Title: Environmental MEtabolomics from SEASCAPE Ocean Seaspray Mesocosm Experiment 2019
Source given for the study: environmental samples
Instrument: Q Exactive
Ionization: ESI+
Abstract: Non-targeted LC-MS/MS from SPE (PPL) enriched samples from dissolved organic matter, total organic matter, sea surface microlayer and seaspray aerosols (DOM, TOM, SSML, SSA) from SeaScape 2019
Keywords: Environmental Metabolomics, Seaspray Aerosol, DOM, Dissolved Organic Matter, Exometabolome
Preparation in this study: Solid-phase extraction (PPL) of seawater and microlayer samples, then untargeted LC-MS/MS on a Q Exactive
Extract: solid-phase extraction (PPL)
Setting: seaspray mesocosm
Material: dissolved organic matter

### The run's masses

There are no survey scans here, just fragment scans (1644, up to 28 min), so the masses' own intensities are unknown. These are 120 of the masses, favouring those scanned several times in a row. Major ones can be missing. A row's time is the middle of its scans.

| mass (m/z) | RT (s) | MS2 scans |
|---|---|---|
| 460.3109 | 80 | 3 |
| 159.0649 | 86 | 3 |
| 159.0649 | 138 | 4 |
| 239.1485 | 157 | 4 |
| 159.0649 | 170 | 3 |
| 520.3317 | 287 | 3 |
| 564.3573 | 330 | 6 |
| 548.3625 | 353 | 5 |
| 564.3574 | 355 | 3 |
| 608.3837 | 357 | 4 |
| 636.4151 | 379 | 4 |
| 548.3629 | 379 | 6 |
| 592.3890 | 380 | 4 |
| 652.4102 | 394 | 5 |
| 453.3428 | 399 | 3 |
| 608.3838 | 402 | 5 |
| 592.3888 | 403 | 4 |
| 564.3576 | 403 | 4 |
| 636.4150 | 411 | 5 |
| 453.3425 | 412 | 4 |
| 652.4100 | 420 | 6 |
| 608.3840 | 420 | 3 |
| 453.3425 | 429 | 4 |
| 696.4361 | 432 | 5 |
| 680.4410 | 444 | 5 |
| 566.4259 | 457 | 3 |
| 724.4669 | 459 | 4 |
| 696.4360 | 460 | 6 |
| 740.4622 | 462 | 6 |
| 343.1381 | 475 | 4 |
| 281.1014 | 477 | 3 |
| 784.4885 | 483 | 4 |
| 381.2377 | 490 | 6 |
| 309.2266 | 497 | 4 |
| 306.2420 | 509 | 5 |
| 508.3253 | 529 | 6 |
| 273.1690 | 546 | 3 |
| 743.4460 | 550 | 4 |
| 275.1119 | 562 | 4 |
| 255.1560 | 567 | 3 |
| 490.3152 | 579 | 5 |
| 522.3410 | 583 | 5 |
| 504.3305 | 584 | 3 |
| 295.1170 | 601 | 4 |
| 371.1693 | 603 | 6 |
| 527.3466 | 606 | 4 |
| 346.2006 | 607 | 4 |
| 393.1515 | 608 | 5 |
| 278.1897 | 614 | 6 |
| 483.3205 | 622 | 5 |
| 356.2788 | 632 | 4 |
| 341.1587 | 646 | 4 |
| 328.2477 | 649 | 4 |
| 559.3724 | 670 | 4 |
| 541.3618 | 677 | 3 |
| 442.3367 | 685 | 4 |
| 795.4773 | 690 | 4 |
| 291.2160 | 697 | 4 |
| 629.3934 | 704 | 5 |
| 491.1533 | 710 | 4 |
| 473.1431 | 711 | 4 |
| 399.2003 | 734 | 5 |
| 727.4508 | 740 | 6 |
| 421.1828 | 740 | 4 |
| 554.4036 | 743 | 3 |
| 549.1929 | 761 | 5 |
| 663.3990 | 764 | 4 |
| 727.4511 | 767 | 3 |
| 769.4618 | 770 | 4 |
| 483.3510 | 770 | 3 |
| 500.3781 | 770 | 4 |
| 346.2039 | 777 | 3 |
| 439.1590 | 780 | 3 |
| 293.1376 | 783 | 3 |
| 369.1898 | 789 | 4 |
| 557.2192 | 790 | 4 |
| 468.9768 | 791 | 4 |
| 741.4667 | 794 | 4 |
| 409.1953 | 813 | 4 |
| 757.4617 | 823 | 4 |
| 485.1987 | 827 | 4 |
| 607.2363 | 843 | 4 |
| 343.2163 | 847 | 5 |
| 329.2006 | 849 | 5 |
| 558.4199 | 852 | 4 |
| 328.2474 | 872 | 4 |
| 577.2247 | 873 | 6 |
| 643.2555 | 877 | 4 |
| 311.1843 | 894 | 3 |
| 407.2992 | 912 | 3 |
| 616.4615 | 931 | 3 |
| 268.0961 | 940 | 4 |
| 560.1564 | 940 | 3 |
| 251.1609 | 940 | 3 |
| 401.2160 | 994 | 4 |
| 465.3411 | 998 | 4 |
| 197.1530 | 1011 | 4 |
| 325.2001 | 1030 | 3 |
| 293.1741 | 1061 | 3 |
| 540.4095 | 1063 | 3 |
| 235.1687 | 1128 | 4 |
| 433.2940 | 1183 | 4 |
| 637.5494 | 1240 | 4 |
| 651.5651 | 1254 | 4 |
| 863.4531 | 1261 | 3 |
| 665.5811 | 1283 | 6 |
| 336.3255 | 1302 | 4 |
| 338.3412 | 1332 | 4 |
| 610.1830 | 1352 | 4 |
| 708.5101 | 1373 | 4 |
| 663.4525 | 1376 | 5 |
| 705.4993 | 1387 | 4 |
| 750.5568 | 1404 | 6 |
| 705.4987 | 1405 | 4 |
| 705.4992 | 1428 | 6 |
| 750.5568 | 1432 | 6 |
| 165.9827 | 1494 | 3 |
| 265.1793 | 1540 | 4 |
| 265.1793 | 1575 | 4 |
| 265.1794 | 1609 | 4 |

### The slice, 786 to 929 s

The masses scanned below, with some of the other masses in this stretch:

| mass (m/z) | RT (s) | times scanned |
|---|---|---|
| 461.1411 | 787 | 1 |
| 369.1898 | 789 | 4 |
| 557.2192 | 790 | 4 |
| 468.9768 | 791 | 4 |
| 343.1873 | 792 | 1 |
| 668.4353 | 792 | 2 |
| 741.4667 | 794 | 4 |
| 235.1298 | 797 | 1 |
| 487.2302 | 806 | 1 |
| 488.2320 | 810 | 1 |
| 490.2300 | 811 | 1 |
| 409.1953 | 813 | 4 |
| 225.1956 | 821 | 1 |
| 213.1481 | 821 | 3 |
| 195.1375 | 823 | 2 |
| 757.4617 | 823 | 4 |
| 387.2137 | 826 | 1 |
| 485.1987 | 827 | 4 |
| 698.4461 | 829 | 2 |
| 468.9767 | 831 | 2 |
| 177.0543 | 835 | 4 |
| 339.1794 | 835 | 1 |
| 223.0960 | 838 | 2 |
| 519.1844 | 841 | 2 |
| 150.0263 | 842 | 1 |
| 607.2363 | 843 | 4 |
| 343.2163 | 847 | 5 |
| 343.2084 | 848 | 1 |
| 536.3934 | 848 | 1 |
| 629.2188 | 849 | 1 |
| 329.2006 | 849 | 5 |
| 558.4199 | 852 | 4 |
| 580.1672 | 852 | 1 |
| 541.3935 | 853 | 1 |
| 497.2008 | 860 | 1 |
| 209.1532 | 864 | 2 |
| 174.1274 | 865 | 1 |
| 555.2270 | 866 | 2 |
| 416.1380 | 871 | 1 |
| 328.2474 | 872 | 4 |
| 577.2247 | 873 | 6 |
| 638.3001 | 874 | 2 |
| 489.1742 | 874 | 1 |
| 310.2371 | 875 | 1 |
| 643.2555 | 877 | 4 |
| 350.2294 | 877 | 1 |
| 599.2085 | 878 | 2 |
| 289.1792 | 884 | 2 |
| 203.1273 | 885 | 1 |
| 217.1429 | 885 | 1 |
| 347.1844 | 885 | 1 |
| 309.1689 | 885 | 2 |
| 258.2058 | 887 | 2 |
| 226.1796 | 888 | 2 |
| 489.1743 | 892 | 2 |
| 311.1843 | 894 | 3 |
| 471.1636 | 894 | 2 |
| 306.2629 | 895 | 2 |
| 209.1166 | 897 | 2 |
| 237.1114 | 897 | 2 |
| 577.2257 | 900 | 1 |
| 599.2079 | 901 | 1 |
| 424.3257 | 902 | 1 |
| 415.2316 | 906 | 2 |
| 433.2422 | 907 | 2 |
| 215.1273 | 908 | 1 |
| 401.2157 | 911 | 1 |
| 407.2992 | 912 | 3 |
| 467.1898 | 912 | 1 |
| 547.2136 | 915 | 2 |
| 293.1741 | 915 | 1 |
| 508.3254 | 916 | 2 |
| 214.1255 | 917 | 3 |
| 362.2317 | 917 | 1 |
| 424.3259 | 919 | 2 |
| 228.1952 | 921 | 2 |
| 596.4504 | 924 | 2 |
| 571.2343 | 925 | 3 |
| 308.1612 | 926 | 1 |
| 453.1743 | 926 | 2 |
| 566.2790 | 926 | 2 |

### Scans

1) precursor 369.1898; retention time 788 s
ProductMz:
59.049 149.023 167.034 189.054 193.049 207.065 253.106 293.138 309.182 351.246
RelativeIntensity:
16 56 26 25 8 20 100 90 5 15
Likely formula C19H28O7 ([M+H]+, ion C19H29O7+). (p = 0.81).
Peaks: 59.049 = C3H7O+; 149.023 = C8H5O3+; 167.034 = C8H7O4+; 189.054 = C11H9O3+; 193.049 = C10H9O4+; 207.065 = C11H11O4+; 253.106 = C13H17O5+; 293.138 = C16H21O5+ (C3H8O2 lost)

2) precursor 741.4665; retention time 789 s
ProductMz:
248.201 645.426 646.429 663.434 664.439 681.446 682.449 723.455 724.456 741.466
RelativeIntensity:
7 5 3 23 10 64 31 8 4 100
Mass differences fit H2O to 723.455, C2H4O2 to 681.446.

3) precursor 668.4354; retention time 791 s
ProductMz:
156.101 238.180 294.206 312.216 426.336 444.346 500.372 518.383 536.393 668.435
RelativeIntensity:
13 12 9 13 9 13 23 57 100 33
Tentative composition C36H62NO10+. This scan alone may not settle the call. (p = 0.74).
Peaks: 156.101 = C8H14NO2+; 238.180 = C14H24NO2+; 294.206 = C17H28NO3+; 312.216 = C17H30NO4+; 426.336 = C28H44NO2+; 444.346 = C28H46NO3+; 500.372 = C31H50NO4+; 518.383 = C31H52NO5+; 536.393 = C31H54NO6+; 668.435 = C36H62NO10+ precursor

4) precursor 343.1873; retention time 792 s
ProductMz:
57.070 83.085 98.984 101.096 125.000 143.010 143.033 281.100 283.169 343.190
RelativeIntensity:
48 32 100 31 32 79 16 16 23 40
Likely formula C14H31O7P ([M+H]+, ion C14H32O7P+). (p = 0.88). Likely class: Organic phosphoric acids and derivatives.
Peaks: 57.070 = C4H9+; 83.085 = C6H11+; 98.984 = H4O4P+; 101.096 = C6H13O+; 125.000 = C2H6O4P+; 143.010 = C2H8O5P+; 143.033 = C6H7O4+; 343.190 = C14H32O7P+ precursor

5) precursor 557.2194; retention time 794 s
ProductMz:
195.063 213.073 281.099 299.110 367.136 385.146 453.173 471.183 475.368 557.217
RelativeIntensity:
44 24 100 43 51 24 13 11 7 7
[M+Na]+ of C24H38O13, probably CC(O)CC(=O)OC(C)CC(=O)OC(C)CC(=O)OC(C)CC(=O)OC(C)CC(=O)OC(C)CC(=O)O. (p = 0.79). Likely class: Carboxylic acids and derivatives.
Candidates for C24H38O13 [M+Na]+, with the chance of each: CC(O)CC(=O)OC(C)CC(=O)OC(C)CC(=O)OC(C)CC(=O)OC(C)CC(=O)OC(C)CC(=O)O 0.79; none of these 0.21
Peaks: 195.063 = C8H12NaO4+; 213.073 = C8H14NaO5+; 281.099 = C12H18NaO6+; 299.110 = C12H20NaO7+; 367.136 = C16H24NaO8+; 385.146 = C16H26NaO9+; 453.173 = C20H30NaO10+; 471.183 = C20H32NaO11+ (C4H6O2 lost); 557.217 = C24H38NaO13+ precursor

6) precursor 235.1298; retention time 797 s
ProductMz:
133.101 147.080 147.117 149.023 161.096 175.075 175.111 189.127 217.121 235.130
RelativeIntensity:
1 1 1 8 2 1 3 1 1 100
Tentative composition C12H20NaO3+. This spectrum alone may not be enough to confirm it.

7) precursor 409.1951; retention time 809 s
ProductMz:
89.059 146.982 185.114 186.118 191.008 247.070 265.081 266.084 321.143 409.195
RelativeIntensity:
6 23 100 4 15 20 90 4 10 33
[M+Na]+ of C16H35O8P; best candidate, uncertain: bis[2-(2-butoxyethoxy)ethyl] hydrogen phosphate, CCCCOCCOCCOP(=O)(O)OCCOCCOCCCC. (p = 0.69). Likely class: Organic phosphoric acids and derivatives.
Candidates for C16H35O8P [M+Na]+, with the chance of each: bis[2-(2-butoxyethoxy)ethyl] hydrogen phosphate, CCCCOCCOCCOP(=O)(O)OCCOCCOCCCC 0.69; none of these 0.31
Peaks: 89.059 = C4H9O2+; 146.982 = C2H5NaO4P+; 185.114 = C8H18NaO3+; 191.008 = C4H9NaO5P+; 247.070 = C8H17NaO5P+; 265.081 = C8H19NaO6P+; 321.143 = C12H27NaO6P+ (C4H8O2 lost); 409.195 = C16H35NaO8P+ precursor

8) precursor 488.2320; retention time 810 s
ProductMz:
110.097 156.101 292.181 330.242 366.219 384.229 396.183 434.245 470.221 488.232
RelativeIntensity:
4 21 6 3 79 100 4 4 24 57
Mass differences fit H2O to 470.221. Fragments with one fitting formula: 156.101 C8H14NO2+.

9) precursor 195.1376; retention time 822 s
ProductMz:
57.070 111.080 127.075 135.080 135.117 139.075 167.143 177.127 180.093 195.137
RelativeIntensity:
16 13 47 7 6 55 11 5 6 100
The ion is C12H19O2+. (p = 1.00).
Peaks: 57.070 = C4H9+; 111.080 = C7H11O+ (C5H8O lost); 127.075 = C7H11O2+ (C5H8 lost); 135.080 = C9H11O+ (C3H8O lost); 135.117 = C10H15+ (C2H4O2 lost); 139.075 = C8H11O2+ (C4H8 lost); 167.143 = C11H19O+ (CO lost); 177.127 = C12H17O+ (H2O lost); 195.137 = C12H19O2+ precursor

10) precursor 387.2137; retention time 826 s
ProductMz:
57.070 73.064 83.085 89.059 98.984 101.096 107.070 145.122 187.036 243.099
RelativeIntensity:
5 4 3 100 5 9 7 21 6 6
[M+H]+ of C16H35O8P; best candidate, uncertain: bis[2-(2-butoxyethoxy)ethyl] hydrogen phosphate, CCCCOCCOCCOP(=O)(O)OCCOCCOCCCC. (p = 0.67). Likely class: Organic phosphoric acids and derivatives.
Candidates for C16H35O8P [M+H]+, with the chance of each: bis[2-(2-butoxyethoxy)ethyl] hydrogen phosphate, CCCCOCCOCCOP(=O)(O)OCCOCCOCCCC 0.67; none of these 0.33
Peaks: 57.070 = C4H9+; 89.059 = C4H9O2+; 98.984 = H4O4P+; 101.096 = C6H13O+; 107.070 = C4H11O3+; 145.122 = C8H17O2+; 187.036 = C4H12O6P+; 243.099 = C8H20O6P+

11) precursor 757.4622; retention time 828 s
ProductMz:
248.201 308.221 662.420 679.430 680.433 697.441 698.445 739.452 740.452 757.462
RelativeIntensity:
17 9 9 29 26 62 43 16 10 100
Tentative composition C42H65N2O10+. This scan alone may not settle the call. (p = 0.86).
Peaks: 248.201 = C16H26NO+; 308.221 = C18H30NO3+; 679.430 = C40H59N2O7+ (C2H6O3 lost); 697.441 = C40H61N2O8+ (C2H4O2 lost); 739.452 = C42H63N2O9+ (H2O lost); 757.462 = C42H65N2O10+ precursor

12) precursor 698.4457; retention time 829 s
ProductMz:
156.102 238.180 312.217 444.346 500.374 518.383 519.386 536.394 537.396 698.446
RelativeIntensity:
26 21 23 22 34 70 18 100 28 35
Mass differences fit C6H10O5 to 536.394, C6H12O6 to 518.383. Fragments with one fitting formula: 156.102 C8H14NO2+.

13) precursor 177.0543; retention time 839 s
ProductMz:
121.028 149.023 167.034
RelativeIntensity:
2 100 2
[M+H-H2O]+ of C10H10O4; best candidate, uncertain: Monoethyl phthalate, CCOC(=O)c1ccccc1C(=O)O. (p = 0.63).
Candidates for C10H10O4 [M+H-H2O]+, with the chance of each: Monoethyl phthalate, CCOC(=O)c1ccccc1C(=O)O 0.63; none of these 0.37
Peaks: 149.023 = C8H5O3+ (C2H4 lost)

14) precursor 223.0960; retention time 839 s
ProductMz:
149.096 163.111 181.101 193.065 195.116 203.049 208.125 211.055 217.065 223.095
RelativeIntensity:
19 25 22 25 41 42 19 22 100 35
The ion is C12H15O4+. This scan alone may not settle the call.

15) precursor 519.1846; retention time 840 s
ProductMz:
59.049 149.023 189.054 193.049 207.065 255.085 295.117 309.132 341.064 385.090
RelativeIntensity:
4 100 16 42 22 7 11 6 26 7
Tentative composition C26H31O11+. (p = 0.57).
Peaks: 59.049 = C3H7O+; 149.023 = C8H5O3+; 189.054 = C11H9O3+; 193.049 = C10H9O4+; 207.065 = C11H11O4+; 255.085 = C12H15O6+; 295.117 = C15H19O6+; 309.132 = C16H21O6+; 341.064 = C18H13O7+; 385.090 = C20H17O8+

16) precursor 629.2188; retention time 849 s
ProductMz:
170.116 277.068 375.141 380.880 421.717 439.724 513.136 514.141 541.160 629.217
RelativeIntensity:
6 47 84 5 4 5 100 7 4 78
Tentative composition C30H38NaO13+. (p = 0.71).
Peaks: 277.068 = C12H14NaO6+; 375.141 = C18H24NaO7+; 513.136 = C24H26NaO11+; 629.217 = C30H38NaO13+ precursor

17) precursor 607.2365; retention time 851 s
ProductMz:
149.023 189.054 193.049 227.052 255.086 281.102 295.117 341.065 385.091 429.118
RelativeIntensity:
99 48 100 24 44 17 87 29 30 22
Tentative composition C28H40NaO13+. This scan alone may not settle the call. (p = 0.66).
Peaks: 149.023 = C8H5O3+; 189.054 = C11H9O3+; 193.049 = C10H9O4+; 227.052 = C8H12NaO6+; 255.086 = C12H15O6+; 281.102 = C14H17O6+; 295.117 = C15H19O6+

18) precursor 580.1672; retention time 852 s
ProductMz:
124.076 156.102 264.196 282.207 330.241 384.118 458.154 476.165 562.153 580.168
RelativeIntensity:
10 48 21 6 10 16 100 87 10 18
Fragments with one fitting formula: 156.102 C8H14NO2+, 124.076 C7H10NO+.

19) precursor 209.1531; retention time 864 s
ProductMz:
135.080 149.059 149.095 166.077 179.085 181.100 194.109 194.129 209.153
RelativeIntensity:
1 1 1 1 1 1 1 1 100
The ion is C13H21O2+. This scan alone may not settle the call.

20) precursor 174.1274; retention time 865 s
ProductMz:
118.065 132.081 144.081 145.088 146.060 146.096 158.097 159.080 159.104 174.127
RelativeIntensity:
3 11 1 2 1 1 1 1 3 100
[M+H]+ of C12H15N, probably 2,2,4-Trimethyl-1,2-dihydroquinoline, CC1=CC(C)(C)Nc2ccccc21. (p = 0.85). Likely class: Quinolines and derivatives.
Candidates for C12H15N [M+H]+, with the chance of each: 2,2,4-Trimethyl-1,2-dihydroquinoline, CC1=CC(C)(C)Nc2ccccc21 0.85; none of these 0.15
Peaks: 118.065 = C8H8N+ (C4H8 lost); 132.081 = C9H10N+ (C3H6 lost); 144.081 = C10H10N+ (C2H6 lost); 145.088 = C10H11N+•; 146.096 = C10H12N+ (C2H4 lost); 158.097 = C11H12N+ (CH4 lost); 159.104 = C11H13N+•; 174.127 = C12H16N+ precursor

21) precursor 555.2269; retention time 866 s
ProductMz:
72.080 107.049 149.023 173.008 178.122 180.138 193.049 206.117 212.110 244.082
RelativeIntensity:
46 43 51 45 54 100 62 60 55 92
Tentative composition C25H39N4O6S2+. (p = 0.67).
Candidates for C25H38N4O6S2 [M+H]+, with the chance of each: CC=C1NC(=O)C2CCSSCCC=CC(CC(=O)NC(C(C)C)C(=O)N2)OC(=O)C(C(C)C)NC1=O 0.08; CC=C1NC(=O)C2CSSCCC=CC(CC(=O)NC(C(C)C)C(=O)N2)OC(=O)C(C(C)CC)NC1=O (in silico) 0.04; none of these 0.88
Peaks: 72.080 = C4H10N+; 107.049 = C7H7O+; 149.023 = C8H5O3+; 178.122 = C11H16NO+; 180.138 = C11H18NO+; 193.049 = C10H9O4+; 206.117 = C12H16NO2+; 212.110 = C11H18NOS+

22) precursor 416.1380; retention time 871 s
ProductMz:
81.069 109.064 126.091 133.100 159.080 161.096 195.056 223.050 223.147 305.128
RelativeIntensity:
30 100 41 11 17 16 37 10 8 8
Tentative composition C20H28Cl2NO4+. (p = 0.62).
Peaks: 81.069 = C6H9+; 109.064 = C7H9O+; 126.091 = C7H12NO+; 159.080 = C11H11O+; 161.096 = C11H13O+; 195.056 = C11H12ClO+; 223.147 = C17H19+

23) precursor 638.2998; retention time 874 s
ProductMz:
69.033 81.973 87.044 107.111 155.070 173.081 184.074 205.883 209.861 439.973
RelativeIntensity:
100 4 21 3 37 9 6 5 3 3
[M+NH4]+ of C28H44O15, probably CC(O)CC(=O)OC(C)CC(=O)OC(C)CC(=O)OC(C)CC(=O)OC(C)CC(=O)OC(C)CC(=O)OC(C)CC(=O)O. (p = 0.75). Likely class: Carboxylic acids and derivatives. Another ion of the same compound would help confirm this.
Peaks: 69.033 = C4H5O+; 87.044 = C4H7O2+; 155.070 = C8H11O3+; 173.081 = C8H13O4+

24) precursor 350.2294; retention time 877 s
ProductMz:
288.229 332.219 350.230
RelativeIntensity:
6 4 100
Likely formula C18H33NO4 ([M+Na]+, ion C18H33NNaO4+). (p = 0.99).
Peaks: 288.229 = C17H31NNaO+ (CH2O3 lost); 332.219 = C18H31NNaO3+ (H2O lost); 350.230 = C18H33NNaO4+ precursor

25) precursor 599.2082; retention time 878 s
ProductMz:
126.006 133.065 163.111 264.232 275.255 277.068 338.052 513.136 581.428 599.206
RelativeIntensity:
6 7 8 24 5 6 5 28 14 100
The ion is C29H36NaO12+. This scan alone may not settle the call.

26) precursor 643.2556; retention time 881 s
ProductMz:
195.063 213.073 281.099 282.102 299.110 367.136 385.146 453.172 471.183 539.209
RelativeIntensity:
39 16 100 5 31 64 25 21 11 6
Comes out with scan 23, and the two masses fit one molecule, C28H44O15, as [M+NH4]+ there and [M+Na]+ here. [M+Na]+ of C28H44O15, probably CC(O)CC(=O)OC(C)CC(=O)OC(C)CC(=O)OC(C)CC(=O)OC(C)CC(=O)OC(C)CC(=O)OC(C)CC(=O)O. (p = 0.80). Likely class: Carboxylic acids and derivatives.
Candidates for C28H44O15 [M+Na]+, with the chance of each: CC(O)CC(=O)OC(C)CC(=O)OC(C)CC(=O)OC(C)CC(=O)OC(C)CC(=O)OC(C)CC(=O)OC(C)CC(=O)O 0.80; none of these 0.20
Peaks: 195.063 = C8H12NaO4+; 213.073 = C8H14NaO5+; 281.099 = C12H18NaO6+; 299.110 = C12H20NaO7+; 367.136 = C16H24NaO8+; 385.146 = C16H26NaO9+; 453.172 = C20H30NaO10+; 471.183 = C20H32NaO11+; 539.209 = C24H36NaO12+

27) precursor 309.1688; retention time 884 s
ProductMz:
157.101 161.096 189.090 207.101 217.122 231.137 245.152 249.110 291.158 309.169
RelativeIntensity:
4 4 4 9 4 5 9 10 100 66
Likely formula C17H24O5 ([M+H]+, ion C17H25O5+). (p = 0.96).
Peaks: 161.096 = C11H13O+; 207.101 = C12H15O3+; 231.137 = C15H19O2+ (C2H6O3 lost); 245.152 = C16H21O2+ (CH2O2 + H2O lost); 291.158 = C17H23O4+ (H2O lost); 309.169 = C17H25O5+ precursor

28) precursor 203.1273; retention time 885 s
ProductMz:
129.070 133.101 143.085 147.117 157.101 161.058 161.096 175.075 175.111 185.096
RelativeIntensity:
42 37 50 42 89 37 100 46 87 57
Tentative composition C10H19O4+. May be an in-source fragment.

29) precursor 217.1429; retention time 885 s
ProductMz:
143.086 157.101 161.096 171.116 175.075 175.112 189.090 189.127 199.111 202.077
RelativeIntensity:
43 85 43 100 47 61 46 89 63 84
Tentative composition C11H21O4+. This scan alone may not settle the call.

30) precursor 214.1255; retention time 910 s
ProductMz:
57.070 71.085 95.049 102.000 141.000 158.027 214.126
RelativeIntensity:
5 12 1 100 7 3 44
Octhilinone, CCCCCCCCn1sccc1=O; C11H19NOS, [M+H]+. No standard was run. (p = 0.91). Likely class: Heteroaromatic compounds.
Candidates for C11H19NOS [M+H]+, with the chance of each: Octhilinone, CCCCCCCCn1sccc1=O 0.91; none of these 0.09
Peaks: 57.070 = C4H9+; 71.085 = C5H11+; 102.000 = C3H4NOS+; 214.126 = C11H20NOS+ precursor

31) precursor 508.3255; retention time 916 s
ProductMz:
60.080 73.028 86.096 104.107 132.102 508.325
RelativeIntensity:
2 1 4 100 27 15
The ion is C28H46NO7+. (p = 0.93).
Peaks: 104.107 = C5H14NO+; 132.102 = C6H14NO2+; 508.325 = C28H46NO7+ precursor

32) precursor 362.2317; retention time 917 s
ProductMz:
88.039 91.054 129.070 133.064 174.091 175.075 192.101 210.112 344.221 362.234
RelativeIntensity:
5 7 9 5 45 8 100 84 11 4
Likely formula C21H31NO4 ([M+H]+, ion C21H32NO4+). (p = 0.72).
Peaks: 88.039 = C3H6NO2+; 91.054 = C7H7+; 129.070 = C10H9+; 133.064 = C9H9O+; 174.091 = C11H12NO+; 175.075 = C11H11O2+; 192.101 = C11H14NO2+; 210.112 = C11H16NO3+; 344.221 = C21H30NO3+ (H2O lost); 362.234 = C21H32NO4+ precursor

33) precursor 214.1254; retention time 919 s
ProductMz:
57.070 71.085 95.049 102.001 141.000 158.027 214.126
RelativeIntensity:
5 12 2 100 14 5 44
Octhilinone, CCCCCCCCn1sccc1=O; C11H19NOS, [M+H]+. No standard was run. (p = 0.91). Likely class: Heteroaromatic compounds.
Candidates for C11H19NOS [M+H]+, with the chance of each: Octhilinone, CCCCCCCCn1sccc1=O 0.91; none of these 0.09
Peaks: 57.070 = C4H9+; 71.085 = C5H11+; 102.001 = C3H4NOS+; 214.126 = C11H20NOS+ precursor

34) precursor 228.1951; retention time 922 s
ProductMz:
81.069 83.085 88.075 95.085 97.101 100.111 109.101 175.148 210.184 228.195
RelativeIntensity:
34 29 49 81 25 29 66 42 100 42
The ion is C13H26NO2+. (p = 1.00).
Peaks: 81.069 = C6H9+; 83.085 = C6H11+; 88.075 = C4H10NO+; 95.085 = C7H11+; 97.101 = C7H13+; 100.111 = C6H14N+; 109.101 = C8H13+; 175.148 = C13H19+ (2 H2O + NH3 lost); 210.184 = C13H24NO+ (H2O lost); 228.195 = C13H26NO2+ precursor

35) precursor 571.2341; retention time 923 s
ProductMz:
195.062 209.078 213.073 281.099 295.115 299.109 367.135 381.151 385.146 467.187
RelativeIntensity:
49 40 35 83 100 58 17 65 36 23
Likely formula C25H40O13 ([M+Na]+, ion C25H40NaO13+). (p = 0.99). Likely class: Carboxylic acids and derivatives.
Candidates for C25H40O13 [M+Na]+, with the chance of each: COC(=O)CC(C)OC(=O)CC(C)OC(=O)CC(C)OC(=O)CC(C)OC(=O)CC(C)OC(=O)CC(C)O (in silico) 0.18; CCC(O)C(=O)OC(CC)C(=O)OC(CC)C(=O)OC(CC)C(=O)OC(CC)C(=O)OC(CC)C(=O)OC 0.04; none of these 0.78
Peaks: 195.062 = C8H12NaO4+; 209.078 = C9H14NaO4+; 213.073 = C8H14NaO5+; 281.099 = C12H18NaO6+; 295.115 = C13H20NaO6+; 299.109 = C12H20NaO7+; 367.135 = C16H24NaO8+; 381.151 = C17H26NaO8+; 385.146 = C16H26NaO9+; 467.187 = C21H32NaO10+

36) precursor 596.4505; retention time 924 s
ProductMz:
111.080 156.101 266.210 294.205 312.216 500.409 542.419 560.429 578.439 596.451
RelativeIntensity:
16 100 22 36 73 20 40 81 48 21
The ion is C34H62NO7+. (p = 0.91).
Peaks: 111.080 = C7H11O+; 156.101 = C8H14NO2+; 266.210 = C16H28NO2+; 294.205 = C17H28NO3+; 312.216 = C17H30NO4+; 500.409 = C32H54NO3+; 542.419 = C34H56NO4+ (3 H2O lost); 560.429 = C34H58NO5+ (2 H2O lost); 578.439 = C34H60NO6+ (H2O lost); 596.451 = C34H62NO7+ precursor

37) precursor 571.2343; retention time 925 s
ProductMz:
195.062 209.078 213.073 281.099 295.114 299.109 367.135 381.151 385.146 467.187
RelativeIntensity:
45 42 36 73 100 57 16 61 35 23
Likely formula C25H40O13 ([M+Na]+, ion C25H40NaO13+). (p = 0.99). Likely class: Carboxylic acids and derivatives.
Candidates for C25H40O13 [M+Na]+, with the chance of each: COC(=O)CC(C)OC(=O)CC(C)OC(=O)CC(C)OC(=O)CC(C)OC(=O)CC(C)OC(=O)CC(C)O (in silico) 0.18; CCC(O)C(=O)OC(CC)C(=O)OC(CC)C(=O)OC(CC)C(=O)OC(CC)C(=O)OC(CC)C(=O)OC 0.04; none of these 0.78
Peaks: 195.062 = C8H12NaO4+; 209.078 = C9H14NaO4+; 213.073 = C8H14NaO5+; 281.099 = C12H18NaO6+; 295.114 = C13H20NaO6+; 299.109 = C12H20NaO7+; 367.135 = C16H24NaO8+; 381.151 = C17H26NaO8+; 385.146 = C16H26NaO9+; 467.187 = C21H32NaO10+

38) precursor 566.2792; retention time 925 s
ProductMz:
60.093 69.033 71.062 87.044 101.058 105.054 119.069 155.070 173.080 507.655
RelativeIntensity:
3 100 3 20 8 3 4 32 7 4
Appears at about the same time as scan 35, and the two masses fit one molecule, C25H40O13, as [M+Na]+ there and [M+NH4]+ here. So this ion is probably C25H44NO13+.
Candidates for C25H40O13 [M+NH4]+, with the chance of each: COC(=O)CC(C)OC(=O)CC(C)OC(=O)CC(C)OC(=O)CC(C)OC(=O)CC(C)OC(=O)CC(C)O (in silico) 0.20; none of these 0.80
Peaks: 69.033 = C4H5O+; 87.044 = C4H7O2+; 155.070 = C8H11O3+; 173.080 = C8H13O4+

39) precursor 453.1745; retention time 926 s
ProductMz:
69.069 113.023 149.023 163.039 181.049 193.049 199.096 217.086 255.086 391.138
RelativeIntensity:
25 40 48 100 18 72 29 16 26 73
Likely formula C22H28O10 ([M+H]+, ion C22H29O10+). (p = 0.96).
Peaks: 69.069 = C5H9+; 113.023 = C5H5O3+; 149.023 = C8H5O3+; 163.039 = C9H7O3+; 181.049 = C9H9O4+; 193.049 = C10H9O4+; 199.096 = C10H15O4+; 217.086 = C13H13O3+; 255.086 = C12H15O6+; 391.138 = C20H23O8+ (C2H6O2 lost)

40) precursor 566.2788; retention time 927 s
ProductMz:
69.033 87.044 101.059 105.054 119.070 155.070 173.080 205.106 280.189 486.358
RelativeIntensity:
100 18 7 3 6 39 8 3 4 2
Elutes with scan 35, and the two masses fit one molecule, C25H40O13, as [M+Na]+ there and [M+NH4]+ here. So this ion is probably C25H44NO13+.
Candidates for C25H40O13 [M+NH4]+, with the chance of each: COC(=O)CC(C)OC(=O)CC(C)OC(=O)CC(C)OC(=O)CC(C)OC(=O)CC(C)OC(=O)CC(C)O (in silico) 0.20; none of these 0.80
Peaks: 69.033 = C4H5O+; 87.044 = C4H7O2+; 101.059 = C5H9O2+; 119.070 = C5H11O3+; 155.070 = C8H11O3+; 173.080 = C8H13O4+

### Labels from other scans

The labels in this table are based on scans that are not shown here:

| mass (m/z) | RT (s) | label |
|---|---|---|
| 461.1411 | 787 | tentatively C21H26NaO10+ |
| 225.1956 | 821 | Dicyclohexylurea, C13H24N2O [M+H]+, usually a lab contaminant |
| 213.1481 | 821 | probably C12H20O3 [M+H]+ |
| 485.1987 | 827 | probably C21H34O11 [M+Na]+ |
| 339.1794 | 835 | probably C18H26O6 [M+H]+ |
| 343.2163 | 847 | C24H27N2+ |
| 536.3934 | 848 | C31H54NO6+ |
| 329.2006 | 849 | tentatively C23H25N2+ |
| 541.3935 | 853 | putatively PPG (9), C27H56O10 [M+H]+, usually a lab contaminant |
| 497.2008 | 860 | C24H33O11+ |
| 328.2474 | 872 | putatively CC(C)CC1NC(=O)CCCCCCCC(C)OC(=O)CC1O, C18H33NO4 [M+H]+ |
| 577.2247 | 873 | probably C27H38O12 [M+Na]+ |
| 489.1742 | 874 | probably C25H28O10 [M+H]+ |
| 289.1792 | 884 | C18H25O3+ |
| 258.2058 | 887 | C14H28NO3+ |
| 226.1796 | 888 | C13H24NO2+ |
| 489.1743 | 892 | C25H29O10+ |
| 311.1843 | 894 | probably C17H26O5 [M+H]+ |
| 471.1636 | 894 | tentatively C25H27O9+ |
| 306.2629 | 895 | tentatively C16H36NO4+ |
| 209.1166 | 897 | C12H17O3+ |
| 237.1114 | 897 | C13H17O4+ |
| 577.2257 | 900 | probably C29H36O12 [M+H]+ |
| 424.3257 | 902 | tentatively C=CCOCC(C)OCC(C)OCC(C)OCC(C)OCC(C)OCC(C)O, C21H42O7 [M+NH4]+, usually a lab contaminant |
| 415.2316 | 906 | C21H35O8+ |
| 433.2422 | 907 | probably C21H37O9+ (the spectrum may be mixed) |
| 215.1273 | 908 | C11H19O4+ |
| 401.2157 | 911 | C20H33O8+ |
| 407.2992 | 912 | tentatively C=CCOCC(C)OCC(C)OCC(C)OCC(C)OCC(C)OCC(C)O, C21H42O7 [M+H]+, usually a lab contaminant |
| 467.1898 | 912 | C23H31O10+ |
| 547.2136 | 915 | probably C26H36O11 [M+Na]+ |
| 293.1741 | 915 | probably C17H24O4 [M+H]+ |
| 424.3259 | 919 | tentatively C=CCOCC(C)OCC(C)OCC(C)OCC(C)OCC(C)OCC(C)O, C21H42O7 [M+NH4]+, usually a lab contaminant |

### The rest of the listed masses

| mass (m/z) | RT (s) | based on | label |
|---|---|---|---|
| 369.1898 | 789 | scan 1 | probably C19H28O7 [M+H]+ |
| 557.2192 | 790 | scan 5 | likely CC(O)CC(=O)OC(C)CC(=O)OC(C)CC(=O)OC(C)CC(=O)OC(C)CC(=O)OC(C)CC(=O)O, C24H38O13 [M+Na]+, usually a lab contaminant |
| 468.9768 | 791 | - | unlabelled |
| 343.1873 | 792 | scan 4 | probably C14H31O7P [M+H]+ |
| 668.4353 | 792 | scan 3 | tentatively C36H62NO10+ |
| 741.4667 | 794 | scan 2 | unlabelled |
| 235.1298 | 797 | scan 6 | tentatively C12H20NaO3+ |
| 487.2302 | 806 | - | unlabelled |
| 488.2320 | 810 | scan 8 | unlabelled |
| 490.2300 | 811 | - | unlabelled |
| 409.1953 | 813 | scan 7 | tentatively bis[2-(2-butoxyethoxy)ethyl] hydrogen phosphate, C16H35O8P [M+Na]+, usually a lab contaminant |
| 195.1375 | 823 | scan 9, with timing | probably [M+H-H2O]+ of the molecule that gives 213.1481 (C12H20O3) |
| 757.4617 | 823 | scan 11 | tentatively C42H65N2O10+ |
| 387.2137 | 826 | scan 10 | tentatively bis[2-(2-butoxyethoxy)ethyl] hydrogen phosphate, C16H35O8P [M+H]+, usually a lab contaminant |
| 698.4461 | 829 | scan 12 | unlabelled |
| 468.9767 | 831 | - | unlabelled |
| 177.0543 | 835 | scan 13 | tentatively Monoethyl phthalate, C10H10O4 [M+H-H2O]+, usually a lab contaminant |
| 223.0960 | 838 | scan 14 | probably C12H15O4+ |
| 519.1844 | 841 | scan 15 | tentatively C26H31O11+ |
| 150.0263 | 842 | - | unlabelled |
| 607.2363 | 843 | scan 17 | tentatively C28H40NaO13+ |
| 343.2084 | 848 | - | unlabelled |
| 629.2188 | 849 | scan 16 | tentatively C30H38NaO13+ |
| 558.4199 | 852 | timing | probably [M+NH4]+ of the molecule that gives 541.3935 (putatively PPG (9)), usually a lab contaminant |
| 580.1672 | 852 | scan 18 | unlabelled |
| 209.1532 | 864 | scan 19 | probably C13H21O2+ |
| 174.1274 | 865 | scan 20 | likely 2,2,4-Trimethyl-1,2-dihydroquinoline, C12H15N [M+H]+, usually a lab contaminant |
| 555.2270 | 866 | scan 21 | tentatively C25H39N4O6S2+ |
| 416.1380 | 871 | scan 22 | tentatively C20H28Cl2NO4+ |
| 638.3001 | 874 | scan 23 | likely CC(O)CC(=O)OC(C)CC(=O)OC(C)CC(=O)OC(C)CC(=O)OC(C)CC(=O)OC(C)CC(=O)OC(C)CC(=O)O, C28H44O15 [M+NH4]+, usually a lab contaminant |
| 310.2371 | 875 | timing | probably [M+H-H2O]+ of the molecule that gives 328.2474 (putatively CC(C)CC1NC(=O)CCCCCCCC(C)OC(=O)CC1O) |
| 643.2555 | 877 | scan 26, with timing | probably [M+Na]+ of the molecule that gives 638.3001 (C28H44O15), usually a lab contaminant |
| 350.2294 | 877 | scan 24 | probably C18H33NO4 [M+Na]+ |
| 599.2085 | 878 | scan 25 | probably C29H36NaO12+ |
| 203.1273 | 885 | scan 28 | tentatively C10H19O4+ |
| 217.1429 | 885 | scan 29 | tentatively C11H21O4+ |
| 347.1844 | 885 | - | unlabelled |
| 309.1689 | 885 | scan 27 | probably C17H24O5 [M+H]+ |
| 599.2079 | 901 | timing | probably [M+Na]+ of the molecule that gives 577.2257 (C29H36O12) |
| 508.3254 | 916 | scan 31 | C28H46NO7+ |
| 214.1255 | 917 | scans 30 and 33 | Octhilinone, C11H19NOS [M+H]+, usually a lab contaminant |
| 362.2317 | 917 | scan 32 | probably C21H31NO4 [M+H]+ |
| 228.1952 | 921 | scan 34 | C13H26NO2+ |
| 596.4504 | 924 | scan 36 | C34H62NO7+ |
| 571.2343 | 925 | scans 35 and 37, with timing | probably [M+Na]+ of the molecule that gives 566.2790 (C25H40O13) |
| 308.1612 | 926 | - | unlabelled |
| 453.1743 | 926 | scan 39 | probably C22H28O10 [M+H]+ |
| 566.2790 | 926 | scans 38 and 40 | probably C25H40O13 [M+NH4]+ |

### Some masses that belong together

- At 821 s, 2 masses probably come from one molecule, C12H20O3: 213.1481 [M+H]+ and 195.1375 [M+H-H2O]+.
- At 853 s, 2 masses probably come from one molecule, putatively PPG (9) (C27H56O10), usually a lab contaminant: 541.3935 [M+H]+ and 558.4199 [M+NH4]+.
- At 872 s, 2 masses probably come from one molecule, putatively CC(C)CC1NC(=O)CCCCCCCC(C)OC(=O)CC1O (C18H33NO4): 328.2474 [M+H]+ and 310.2371 [M+H-H2O]+.
- At 874 s, 2 masses probably come from one molecule, likely CC(O)CC(=O)OC(C)CC(=O)OC(C)CC(=O)OC(C)CC(=O)OC(C)CC(=O)OC(C)CC(=O)OC(C)CC(=O)O (C28H44O15), usually a lab contaminant: 638.3001 [M+NH4]+ and 643.2555 [M+Na]+.
- At 900 s, 2 masses probably come from one molecule, C29H36O12: 577.2257 [M+H]+ and 599.2079 [M+Na]+.
- At 926 s, 2 masses probably come from one molecule, C25H40O13: 566.2790 [M+NH4]+ and 571.2343 [M+Na]+.